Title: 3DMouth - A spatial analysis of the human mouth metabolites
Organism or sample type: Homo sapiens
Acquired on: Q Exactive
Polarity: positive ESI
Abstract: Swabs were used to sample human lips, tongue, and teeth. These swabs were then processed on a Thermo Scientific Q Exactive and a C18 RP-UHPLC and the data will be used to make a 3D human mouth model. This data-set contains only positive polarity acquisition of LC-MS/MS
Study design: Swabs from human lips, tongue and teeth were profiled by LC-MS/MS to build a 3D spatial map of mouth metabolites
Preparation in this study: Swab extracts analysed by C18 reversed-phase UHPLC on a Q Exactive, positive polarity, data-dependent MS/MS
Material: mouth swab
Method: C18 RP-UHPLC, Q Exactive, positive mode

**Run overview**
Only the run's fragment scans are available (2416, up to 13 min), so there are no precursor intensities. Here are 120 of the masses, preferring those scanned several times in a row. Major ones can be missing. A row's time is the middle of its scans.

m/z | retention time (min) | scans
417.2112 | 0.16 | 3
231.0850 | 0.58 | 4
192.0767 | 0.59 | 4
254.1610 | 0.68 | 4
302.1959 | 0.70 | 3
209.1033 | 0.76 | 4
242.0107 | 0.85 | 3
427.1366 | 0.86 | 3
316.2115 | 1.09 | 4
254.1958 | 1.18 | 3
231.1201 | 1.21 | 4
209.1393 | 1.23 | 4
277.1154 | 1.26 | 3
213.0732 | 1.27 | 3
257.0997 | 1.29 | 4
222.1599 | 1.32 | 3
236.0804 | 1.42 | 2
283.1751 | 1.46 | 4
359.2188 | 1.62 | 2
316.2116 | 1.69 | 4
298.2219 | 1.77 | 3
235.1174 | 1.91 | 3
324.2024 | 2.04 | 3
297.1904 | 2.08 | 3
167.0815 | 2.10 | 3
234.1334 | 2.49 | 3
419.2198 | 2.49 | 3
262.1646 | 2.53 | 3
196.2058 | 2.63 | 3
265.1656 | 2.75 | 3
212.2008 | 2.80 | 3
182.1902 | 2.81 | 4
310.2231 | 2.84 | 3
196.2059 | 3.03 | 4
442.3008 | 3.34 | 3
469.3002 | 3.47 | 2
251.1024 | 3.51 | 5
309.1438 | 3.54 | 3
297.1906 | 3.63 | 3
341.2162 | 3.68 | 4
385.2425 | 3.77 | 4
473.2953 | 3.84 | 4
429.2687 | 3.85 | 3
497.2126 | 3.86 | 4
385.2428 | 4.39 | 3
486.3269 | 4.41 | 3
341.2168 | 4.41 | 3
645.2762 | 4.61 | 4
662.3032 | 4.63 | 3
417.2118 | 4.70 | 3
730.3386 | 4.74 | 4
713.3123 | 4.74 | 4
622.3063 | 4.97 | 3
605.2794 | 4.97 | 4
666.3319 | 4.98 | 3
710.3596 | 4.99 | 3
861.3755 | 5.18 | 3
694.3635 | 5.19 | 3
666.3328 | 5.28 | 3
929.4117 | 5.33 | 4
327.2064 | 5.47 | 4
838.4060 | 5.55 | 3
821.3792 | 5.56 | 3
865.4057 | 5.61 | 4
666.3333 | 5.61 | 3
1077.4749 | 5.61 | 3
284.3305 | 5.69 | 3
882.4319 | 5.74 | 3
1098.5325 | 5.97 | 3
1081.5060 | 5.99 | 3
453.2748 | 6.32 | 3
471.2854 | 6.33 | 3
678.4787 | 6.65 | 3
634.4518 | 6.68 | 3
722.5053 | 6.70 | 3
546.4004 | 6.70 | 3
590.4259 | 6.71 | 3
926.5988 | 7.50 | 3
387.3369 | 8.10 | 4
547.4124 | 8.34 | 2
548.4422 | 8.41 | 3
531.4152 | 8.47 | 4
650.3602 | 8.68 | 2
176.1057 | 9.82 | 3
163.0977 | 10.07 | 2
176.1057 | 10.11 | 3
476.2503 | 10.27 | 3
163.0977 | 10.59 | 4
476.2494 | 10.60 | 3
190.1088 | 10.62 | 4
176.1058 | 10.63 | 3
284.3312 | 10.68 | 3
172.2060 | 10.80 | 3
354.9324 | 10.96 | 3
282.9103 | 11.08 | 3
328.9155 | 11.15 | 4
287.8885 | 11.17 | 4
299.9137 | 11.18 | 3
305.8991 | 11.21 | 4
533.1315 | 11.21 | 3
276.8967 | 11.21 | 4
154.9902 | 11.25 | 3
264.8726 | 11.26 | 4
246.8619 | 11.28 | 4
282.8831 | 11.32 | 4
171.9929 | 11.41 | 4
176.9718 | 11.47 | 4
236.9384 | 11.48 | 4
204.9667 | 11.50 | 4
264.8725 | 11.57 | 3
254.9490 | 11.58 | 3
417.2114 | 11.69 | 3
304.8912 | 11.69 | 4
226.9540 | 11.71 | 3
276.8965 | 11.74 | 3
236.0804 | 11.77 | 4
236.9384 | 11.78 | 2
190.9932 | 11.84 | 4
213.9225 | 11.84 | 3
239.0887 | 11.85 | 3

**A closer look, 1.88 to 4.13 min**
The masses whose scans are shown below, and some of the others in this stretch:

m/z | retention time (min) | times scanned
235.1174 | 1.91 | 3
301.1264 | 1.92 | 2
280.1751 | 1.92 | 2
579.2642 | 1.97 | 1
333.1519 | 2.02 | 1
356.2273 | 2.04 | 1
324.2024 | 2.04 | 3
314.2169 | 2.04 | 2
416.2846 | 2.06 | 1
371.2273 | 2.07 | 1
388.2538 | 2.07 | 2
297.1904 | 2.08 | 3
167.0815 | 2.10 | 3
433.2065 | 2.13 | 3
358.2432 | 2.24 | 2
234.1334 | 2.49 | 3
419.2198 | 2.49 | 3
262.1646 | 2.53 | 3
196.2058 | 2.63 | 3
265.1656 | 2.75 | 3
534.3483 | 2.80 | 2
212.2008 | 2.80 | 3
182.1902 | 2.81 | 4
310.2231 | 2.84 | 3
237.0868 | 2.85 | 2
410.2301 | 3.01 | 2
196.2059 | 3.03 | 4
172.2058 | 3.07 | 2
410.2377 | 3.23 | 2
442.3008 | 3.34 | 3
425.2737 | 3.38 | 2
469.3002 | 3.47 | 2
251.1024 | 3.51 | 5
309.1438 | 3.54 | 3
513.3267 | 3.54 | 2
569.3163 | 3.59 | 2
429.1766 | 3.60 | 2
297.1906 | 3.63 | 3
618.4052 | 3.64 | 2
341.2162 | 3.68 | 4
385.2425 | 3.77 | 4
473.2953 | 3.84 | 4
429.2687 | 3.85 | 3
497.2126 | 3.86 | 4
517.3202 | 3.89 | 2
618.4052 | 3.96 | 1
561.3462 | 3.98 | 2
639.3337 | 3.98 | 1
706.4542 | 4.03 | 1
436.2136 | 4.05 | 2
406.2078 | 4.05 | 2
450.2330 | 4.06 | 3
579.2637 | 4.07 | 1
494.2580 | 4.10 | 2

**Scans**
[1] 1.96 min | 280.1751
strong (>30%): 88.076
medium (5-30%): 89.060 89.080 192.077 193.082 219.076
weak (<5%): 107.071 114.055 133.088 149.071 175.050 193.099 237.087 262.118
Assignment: Tentative composition C12H26NO6+. This scan alone may not settle the call.
Peak formulas, by exact mass: 89.060 C4H9O2+

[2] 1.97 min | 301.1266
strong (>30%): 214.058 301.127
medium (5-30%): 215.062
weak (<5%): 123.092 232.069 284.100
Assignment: [M+Na]+ of C12H22O7; a weak lead is O=C(CCCCC(=O)OCCOCCO)OCCO or something close to it. This ion alone may not settle the call.

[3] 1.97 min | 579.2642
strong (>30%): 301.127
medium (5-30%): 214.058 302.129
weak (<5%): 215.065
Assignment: Comes out with scan 2, and together they fit one molecule, C12H22O7, as [M+Na]+ there and [2M+Na]+ here. So this ion is probably C24H44NaO14+.

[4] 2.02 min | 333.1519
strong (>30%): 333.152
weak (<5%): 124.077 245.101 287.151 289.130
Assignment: Tentative composition C13H26NaO8+. This scan alone may not settle the call.

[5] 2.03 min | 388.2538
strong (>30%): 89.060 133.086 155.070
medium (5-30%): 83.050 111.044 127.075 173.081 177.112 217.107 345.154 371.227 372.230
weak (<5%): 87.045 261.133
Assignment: Tentatively Octaethylene glycol, OCCOCCOCCOCCOCCOCCOCCOCCO (C16H34O9, [M+NH4]+). Likely class: Organooxygen compounds.
Peak formulas, by exact mass: 371.227 C16H35O9+; 177.112 C8H17O4+; 127.075 C7H11O2+; 111.044 C6H7O2+; 89.060 C4H9O2+; 87.045 C4H7O2+; 83.050 C5H7O+
Ranked candidates for C16H34O9 [M+NH4]+: Octaethylene glycol, OCCOCCOCCOCCOCCOCCOCCOCCO, p=0.54; not listed, p=0.46

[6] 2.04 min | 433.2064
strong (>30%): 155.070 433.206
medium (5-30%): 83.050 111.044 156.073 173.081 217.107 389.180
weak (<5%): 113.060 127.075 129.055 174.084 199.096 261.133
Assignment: Tentatively 1,4,7,14,17,20-hexaoxacyclohexacosane-8,13,21,26-tetrone, O=C1CCCCC(=O)OCCOCCOC(=O)CCCCC(=O)OCCOCCO1 (C20H32O10, [M+H]+).
Peak formulas, by exact mass: 433.206 precursor; 389.180 C18H29O9+; 217.107 C10H17O5+; 129.055 C6H9O3+; 127.075 C7H11O2+; 111.044 C6H7O2+; 83.050 C5H7O+
Ranked candidates for C20H32O10 [M+H]+: 1,4,7,14,17,20-hexaoxacyclohexacosane-8,13,21,26-tetrone, O=C1CCCCC(=O)OCCOCCOC(=O)CCCCC(=O)OCCOCCO1, p=0.67; not listed, p=0.33

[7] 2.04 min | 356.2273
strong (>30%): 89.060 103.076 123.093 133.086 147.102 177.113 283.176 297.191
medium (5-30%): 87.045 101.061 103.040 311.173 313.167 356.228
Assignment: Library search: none. Formula candidates: C15H34NO8+, score 0.41. Losses from the precursor: C2H7N to 311.173. By mass alone: 123.093 C7H11N2+, 89.060 C4H9O2+, 87.045 C4H7O2+. Often a marker: 89.060 (polyethylene glycol unit); isomers are possible.

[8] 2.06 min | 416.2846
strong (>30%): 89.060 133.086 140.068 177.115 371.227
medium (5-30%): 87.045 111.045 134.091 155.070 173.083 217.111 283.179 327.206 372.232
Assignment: Tentative composition C18H42NO9+. This scan alone may not settle the call.
Peak formulas, by exact mass: 371.227 C16H35O9+; 111.045 C6H7O2+; 89.060 C4H9O2+; 87.045 C4H7O2+

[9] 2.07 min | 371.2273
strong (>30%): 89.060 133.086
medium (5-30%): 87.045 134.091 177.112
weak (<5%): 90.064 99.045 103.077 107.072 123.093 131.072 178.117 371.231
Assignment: Comes out with scan 5, and together they fit one molecule, C16H34O9, as [M+NH4]+ there and [M+H]+ here. C16H34O9, seen as [M+H]+; assigned to Octaethylene glycol, OCCOCCOCCOCCOCCOCCOCCOCCO.
Peak formulas, by exact mass: 371.231 precursor; 177.112 C8H17O4+; 99.045 C5H7O2+; 89.060 C4H9O2+; 87.045 C4H7O2+
Ranked candidates for C16H34O9 [M+H]+: Octaethylene glycol, OCCOCCOCCOCCOCCOCCOCCOCCO, p=0.92; not listed, p=0.08

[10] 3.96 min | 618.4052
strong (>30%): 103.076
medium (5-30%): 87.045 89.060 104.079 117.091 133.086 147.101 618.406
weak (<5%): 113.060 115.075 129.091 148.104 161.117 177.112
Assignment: Tentatively C=CCOCCOCCOCCOCCOCCOCCOCCOCCOCCOCCOCCOCCOC (C28H56O13, [M+NH4]+).
Peak formulas, by exact mass: 618.406 precursor; 147.101 C7H15O3+; 117.091 C6H13O2+; 103.076 C5H11O2+; 89.060 C4H9O2+; 87.045 C4H7O2+
Ranked candidates for C28H56O13 [M+NH4]+: C=CCOCCOCCOCCOCCOCCOCCOCCOCCOCCOCCOCCOCCOC, p=0.56; COCCOCCOCCOCCOCCOCCOCCOCCOCCOCCOCCOC1CCCCO1, p=0.05; C=COCCCOCCOCCOCCOCCOCCOCCOCCOCCOCCOCCOCCOC, p=0.03; not listed, p=0.36

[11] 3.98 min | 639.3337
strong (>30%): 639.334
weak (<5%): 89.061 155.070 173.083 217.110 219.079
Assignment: Appears at about the same time as scan 10, and the two masses fit one molecule, C28H56O13, as [M+NH4]+ there and [M+K]+ here. That would make the ion C28H56KO13+.
Peak formulas, by exact mass: 639.334 precursor; 217.110 C10H17O5+; 89.061 C4H9O2+

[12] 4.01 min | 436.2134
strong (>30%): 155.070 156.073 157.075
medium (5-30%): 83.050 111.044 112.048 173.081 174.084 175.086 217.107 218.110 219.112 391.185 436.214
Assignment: Likely magnesium adduct ion: MgC16H34N3O9+.

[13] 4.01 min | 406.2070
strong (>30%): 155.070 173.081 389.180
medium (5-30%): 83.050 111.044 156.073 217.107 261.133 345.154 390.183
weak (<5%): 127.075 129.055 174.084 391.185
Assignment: [M+NH4]+ of C18H28O9; a weak lead is 1,4,7,14,17-pentaoxacyclotricosane-8,13,18,23-tetrone, O=C1CCCCC(=O)OCCOC(=O)CCCCC(=O)OCCOCCO1 or something close to it.
Peak formulas, by exact mass: 389.180 C18H29O9+; 345.154 C16H25O8+; 261.133 C12H21O6+; 217.107 C10H17O5+; 111.044 C6H7O2+; 83.050 C5H7O+
Ranked candidates for C18H28O9 [M+NH4]+: 1,4,7,14,17-pentaoxacyclotricosane-8,13,18,23-tetrone, O=C1CCCCC(=O)OCCOC(=O)CCCCC(=O)OCCOCCO1, p=0.38; not listed, p=0.62

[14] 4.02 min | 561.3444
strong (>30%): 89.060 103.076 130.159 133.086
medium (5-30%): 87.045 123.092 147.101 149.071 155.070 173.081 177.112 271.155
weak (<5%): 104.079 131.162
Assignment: The ion is C25H53O13+. Likely class: Organooxygen compounds. This scan alone may not settle the call.
Peak formulas, by exact mass: 271.155 C14H23O5+; 177.112 C8H17O4+; 147.101 C7H15O3+; 103.076 C5H11O2+; 89.060 C4H9O2+; 87.045 C4H7O2+

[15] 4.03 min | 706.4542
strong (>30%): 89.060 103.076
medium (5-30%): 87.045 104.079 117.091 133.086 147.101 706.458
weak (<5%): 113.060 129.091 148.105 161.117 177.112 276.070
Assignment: Tentative composition C32H68NO15+.
Peak formulas, by exact mass: 706.458 precursor; 147.101 C7H15O3+; 117.091 C6H13O2+; 103.076 C5H11O2+; 89.060 C4H9O2+; 87.045 C4H7O2+

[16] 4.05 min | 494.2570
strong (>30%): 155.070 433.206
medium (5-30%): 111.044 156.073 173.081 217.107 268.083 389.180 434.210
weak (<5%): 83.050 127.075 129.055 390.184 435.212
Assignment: Ion C22H40NO11+, likely [M+NH4]+ of C22H36O11; structure open.
Peak formulas, by exact mass: 433.206 C20H33O10+; 389.180 C18H29O9+; 268.083 C12H14NO6+; 217.107 C10H17O5+; 111.044 C6H7O2+; 83.050 C5H7O+
Ranked candidates for C22H36O11 [M+NH4]+: O=C1CCCCC(=O)OCCOCCOC(=O)CCCCC(=O)OCCOCCOCCO1 (in silico), p=0.09; O=C1CCCCC(=O)OCCOC(=O)CCCCC(=O)OCCOCCOCCOCCO1 (in silico), p=0.03; not listed, p=0.88

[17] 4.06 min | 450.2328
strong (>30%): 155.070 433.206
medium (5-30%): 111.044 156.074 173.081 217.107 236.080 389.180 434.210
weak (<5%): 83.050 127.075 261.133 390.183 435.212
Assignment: [M+NH4]+ of C20H32O10, probably 1,4,7,14,17,20-hexaoxacyclohexacosane-8,13,21,26-tetrone, O=C1CCCCC(=O)OCCOCCOC(=O)CCCCC(=O)OCCOCCO1.
Peak formulas, by exact mass: 433.206 C20H33O10+; 389.180 C18H29O9+; 217.107 C10H17O5+; 111.044 C6H7O2+; 83.050 C5H7O+
Ranked candidates for C20H32O10 [M+NH4]+: 1,4,7,14,17,20-hexaoxacyclohexacosane-8,13,21,26-tetrone, O=C1CCCCC(=O)OCCOCCOC(=O)CCCCC(=O)OCCOCCO1, p=0.74; not listed, p=0.26

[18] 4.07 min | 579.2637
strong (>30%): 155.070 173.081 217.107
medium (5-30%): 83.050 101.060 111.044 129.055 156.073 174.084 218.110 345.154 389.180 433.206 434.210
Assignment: Ion C26H43O14+, likely [M+H]+ of C26H42O14; structure open.
Peak formulas, by exact mass: 433.206 C20H33O10+; 389.180 C18H29O9+; 345.154 C16H25O8+; 217.107 C10H17O5+; 129.055 C6H9O3+; 111.044 C6H7O2+; 101.060 C5H9O2+; 83.050 C5H7O+
Ranked candidates for C26H42O14 [M+H]+: O=C(O)CCCCC(=O)OCCOCCOC(=O)CCCCC(=O)OCCOCCOC(=O)CCCCC(=O)O (in silico), p=0.18; not listed, p=0.82

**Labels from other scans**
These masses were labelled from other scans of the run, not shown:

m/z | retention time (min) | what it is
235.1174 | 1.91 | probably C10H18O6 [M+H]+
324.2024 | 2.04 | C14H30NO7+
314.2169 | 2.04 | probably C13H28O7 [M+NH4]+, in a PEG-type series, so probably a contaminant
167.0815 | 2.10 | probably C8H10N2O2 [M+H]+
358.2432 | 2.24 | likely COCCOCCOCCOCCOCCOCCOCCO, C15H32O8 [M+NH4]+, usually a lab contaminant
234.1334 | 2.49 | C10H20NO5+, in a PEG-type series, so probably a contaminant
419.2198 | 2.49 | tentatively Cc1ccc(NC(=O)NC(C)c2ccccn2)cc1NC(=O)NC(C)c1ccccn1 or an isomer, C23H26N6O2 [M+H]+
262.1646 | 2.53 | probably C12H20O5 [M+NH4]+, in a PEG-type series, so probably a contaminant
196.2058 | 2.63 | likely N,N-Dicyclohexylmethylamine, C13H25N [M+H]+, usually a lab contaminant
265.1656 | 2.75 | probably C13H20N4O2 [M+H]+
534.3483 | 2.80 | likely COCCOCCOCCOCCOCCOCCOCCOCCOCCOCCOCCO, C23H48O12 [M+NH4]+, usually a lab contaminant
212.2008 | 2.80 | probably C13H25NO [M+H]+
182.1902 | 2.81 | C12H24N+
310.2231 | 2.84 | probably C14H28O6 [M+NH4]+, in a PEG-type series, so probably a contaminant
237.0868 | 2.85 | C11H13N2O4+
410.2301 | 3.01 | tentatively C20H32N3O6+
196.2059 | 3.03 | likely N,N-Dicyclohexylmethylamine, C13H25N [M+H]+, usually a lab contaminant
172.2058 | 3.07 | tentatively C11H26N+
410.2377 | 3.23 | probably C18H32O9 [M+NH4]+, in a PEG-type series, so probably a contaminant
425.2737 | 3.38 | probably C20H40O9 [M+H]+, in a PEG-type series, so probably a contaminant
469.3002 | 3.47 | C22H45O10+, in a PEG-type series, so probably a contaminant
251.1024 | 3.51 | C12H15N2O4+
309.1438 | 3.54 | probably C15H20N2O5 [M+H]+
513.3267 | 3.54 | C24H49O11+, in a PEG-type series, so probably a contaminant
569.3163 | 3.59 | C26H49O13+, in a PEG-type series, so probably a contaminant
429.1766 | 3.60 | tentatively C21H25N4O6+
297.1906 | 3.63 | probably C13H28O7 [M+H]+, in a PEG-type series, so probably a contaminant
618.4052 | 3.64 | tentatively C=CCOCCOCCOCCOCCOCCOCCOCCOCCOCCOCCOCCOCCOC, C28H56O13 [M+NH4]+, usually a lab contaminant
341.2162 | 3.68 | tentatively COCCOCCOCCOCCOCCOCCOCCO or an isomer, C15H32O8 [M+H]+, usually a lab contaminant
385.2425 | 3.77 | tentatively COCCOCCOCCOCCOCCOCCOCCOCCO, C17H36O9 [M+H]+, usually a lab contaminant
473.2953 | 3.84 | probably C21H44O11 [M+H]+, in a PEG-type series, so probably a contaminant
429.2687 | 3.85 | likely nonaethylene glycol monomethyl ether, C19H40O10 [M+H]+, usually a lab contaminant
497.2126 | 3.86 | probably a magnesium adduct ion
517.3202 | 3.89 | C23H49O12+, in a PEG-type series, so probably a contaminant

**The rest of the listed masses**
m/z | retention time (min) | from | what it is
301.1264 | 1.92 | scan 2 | tentatively O=C(CCCCC(=O)OCCOCCO)OCCO or an isomer, C12H22O7 [M+Na]+, usually a lab contaminant
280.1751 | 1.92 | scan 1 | tentatively C12H26NO6+
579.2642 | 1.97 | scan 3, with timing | probably [2M+Na]+ of the molecule that gives 301.1264 (tentatively O=C(CCCCC(=O)OCCOCCO)OCCO or an isomer), usually a lab contaminant
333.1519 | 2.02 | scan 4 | tentatively C13H26NaO8+
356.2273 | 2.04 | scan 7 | unassigned
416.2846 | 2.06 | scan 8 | tentatively C18H42NO9+, in a PEG-type series, so probably a contaminant
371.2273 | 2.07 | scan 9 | Octaethylene glycol, C16H34O9 [M+H]+, usually a lab contaminant
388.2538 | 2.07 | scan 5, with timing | probably [M+NH4]+ of the molecule that gives 371.2273 (Octaethylene glycol), usually a lab contaminant
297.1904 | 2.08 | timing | probably [M+H]+ of the molecule that gives 314.2169 (C13H28O7), in a PEG-type series, so probably a contaminant
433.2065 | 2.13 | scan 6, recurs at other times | tentatively 1,4,7,14,17,20-hexaoxacyclohexacosane-8,13,21,26-tetrone, C20H32O10 [M+H]+, usually a lab contaminant (perhaps background, or a peak's tail)
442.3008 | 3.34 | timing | probably [M+NH4]+ of the molecule that gives 425.2737 (C20H40O9), in a PEG-type series, so probably a contaminant
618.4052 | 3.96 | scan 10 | tentatively C=CCOCCOCCOCCOCCOCCOCCOCCOCCOCCOCCOCCOCCOC, C28H56O13 [M+NH4]+, usually a lab contaminant
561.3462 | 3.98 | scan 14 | probably C25H53O13+, in a PEG-type series, so probably a contaminant
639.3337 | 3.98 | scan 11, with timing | probably [M+K]+ of the molecule that gives 618.4052 (tentatively C=CCOCCOCCOCCOCCOCCOCCOCCOCCOCCOCCOCCOCCOC), usually a lab contaminant
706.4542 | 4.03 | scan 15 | tentatively C32H68NO15+, in a PEG-type series, so probably a contaminant
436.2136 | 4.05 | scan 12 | probably a magnesium adduct ion
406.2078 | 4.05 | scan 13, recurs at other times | tentatively 1,4,7,14,17-pentaoxacyclotricosane-8,13,18,23-tetrone or an isomer, C18H28O9 [M+NH4]+, usually a lab contaminant (perhaps background, or a peak's tail)
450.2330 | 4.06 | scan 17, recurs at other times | likely 1,4,7,14,17,20-hexaoxacyclohexacosane-8,13,21,26-tetrone, C20H32O10 [M+NH4]+, usually a lab contaminant (perhaps background, or a peak's tail)
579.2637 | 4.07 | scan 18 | probably C26H42O14 [M+H]+
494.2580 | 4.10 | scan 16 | probably C22H36O11 [M+NH4]+, in a PEG-type series, so probably a contaminant

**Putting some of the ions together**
- At 1.92 min, 2 masses probably come from one molecule, tentatively O=C(CCCCC(=O)OCCOCCO)OCCO or an isomer (C12H22O7), usually a lab contaminant: 301.1264 [M+Na]+ and 579.2642 [2M+Na]+.
- At 2.04 min, 2 masses probably come from one molecule, C13H28O7, in a PEG-type series, so probably a contaminant: 314.2169 [M+NH4]+ and 297.1904 [M+H]+.
- At 2.07 min, 2 masses probably come from one molecule, Octaethylene glycol (C16H34O9), usually a lab contaminant: 371.2273 [M+H]+ and 388.2538 [M+NH4]+.
- At 3.38 min, 2 masses probably come from one molecule, C20H40O9, in a PEG-type series, so probably a contaminant: 425.2737 [M+H]+ and 442.3008 [M+NH4]+.
- At 3.96 min, 2 masses probably come from one molecule, tentatively C=CCOCCOCCOCCOCCOCCOCCOCCOCCOCCOCCOCCOCCOC (C28H56O13), usually a lab contaminant: 618.4052 [M+NH4]+ and 639.3337 [M+K]+.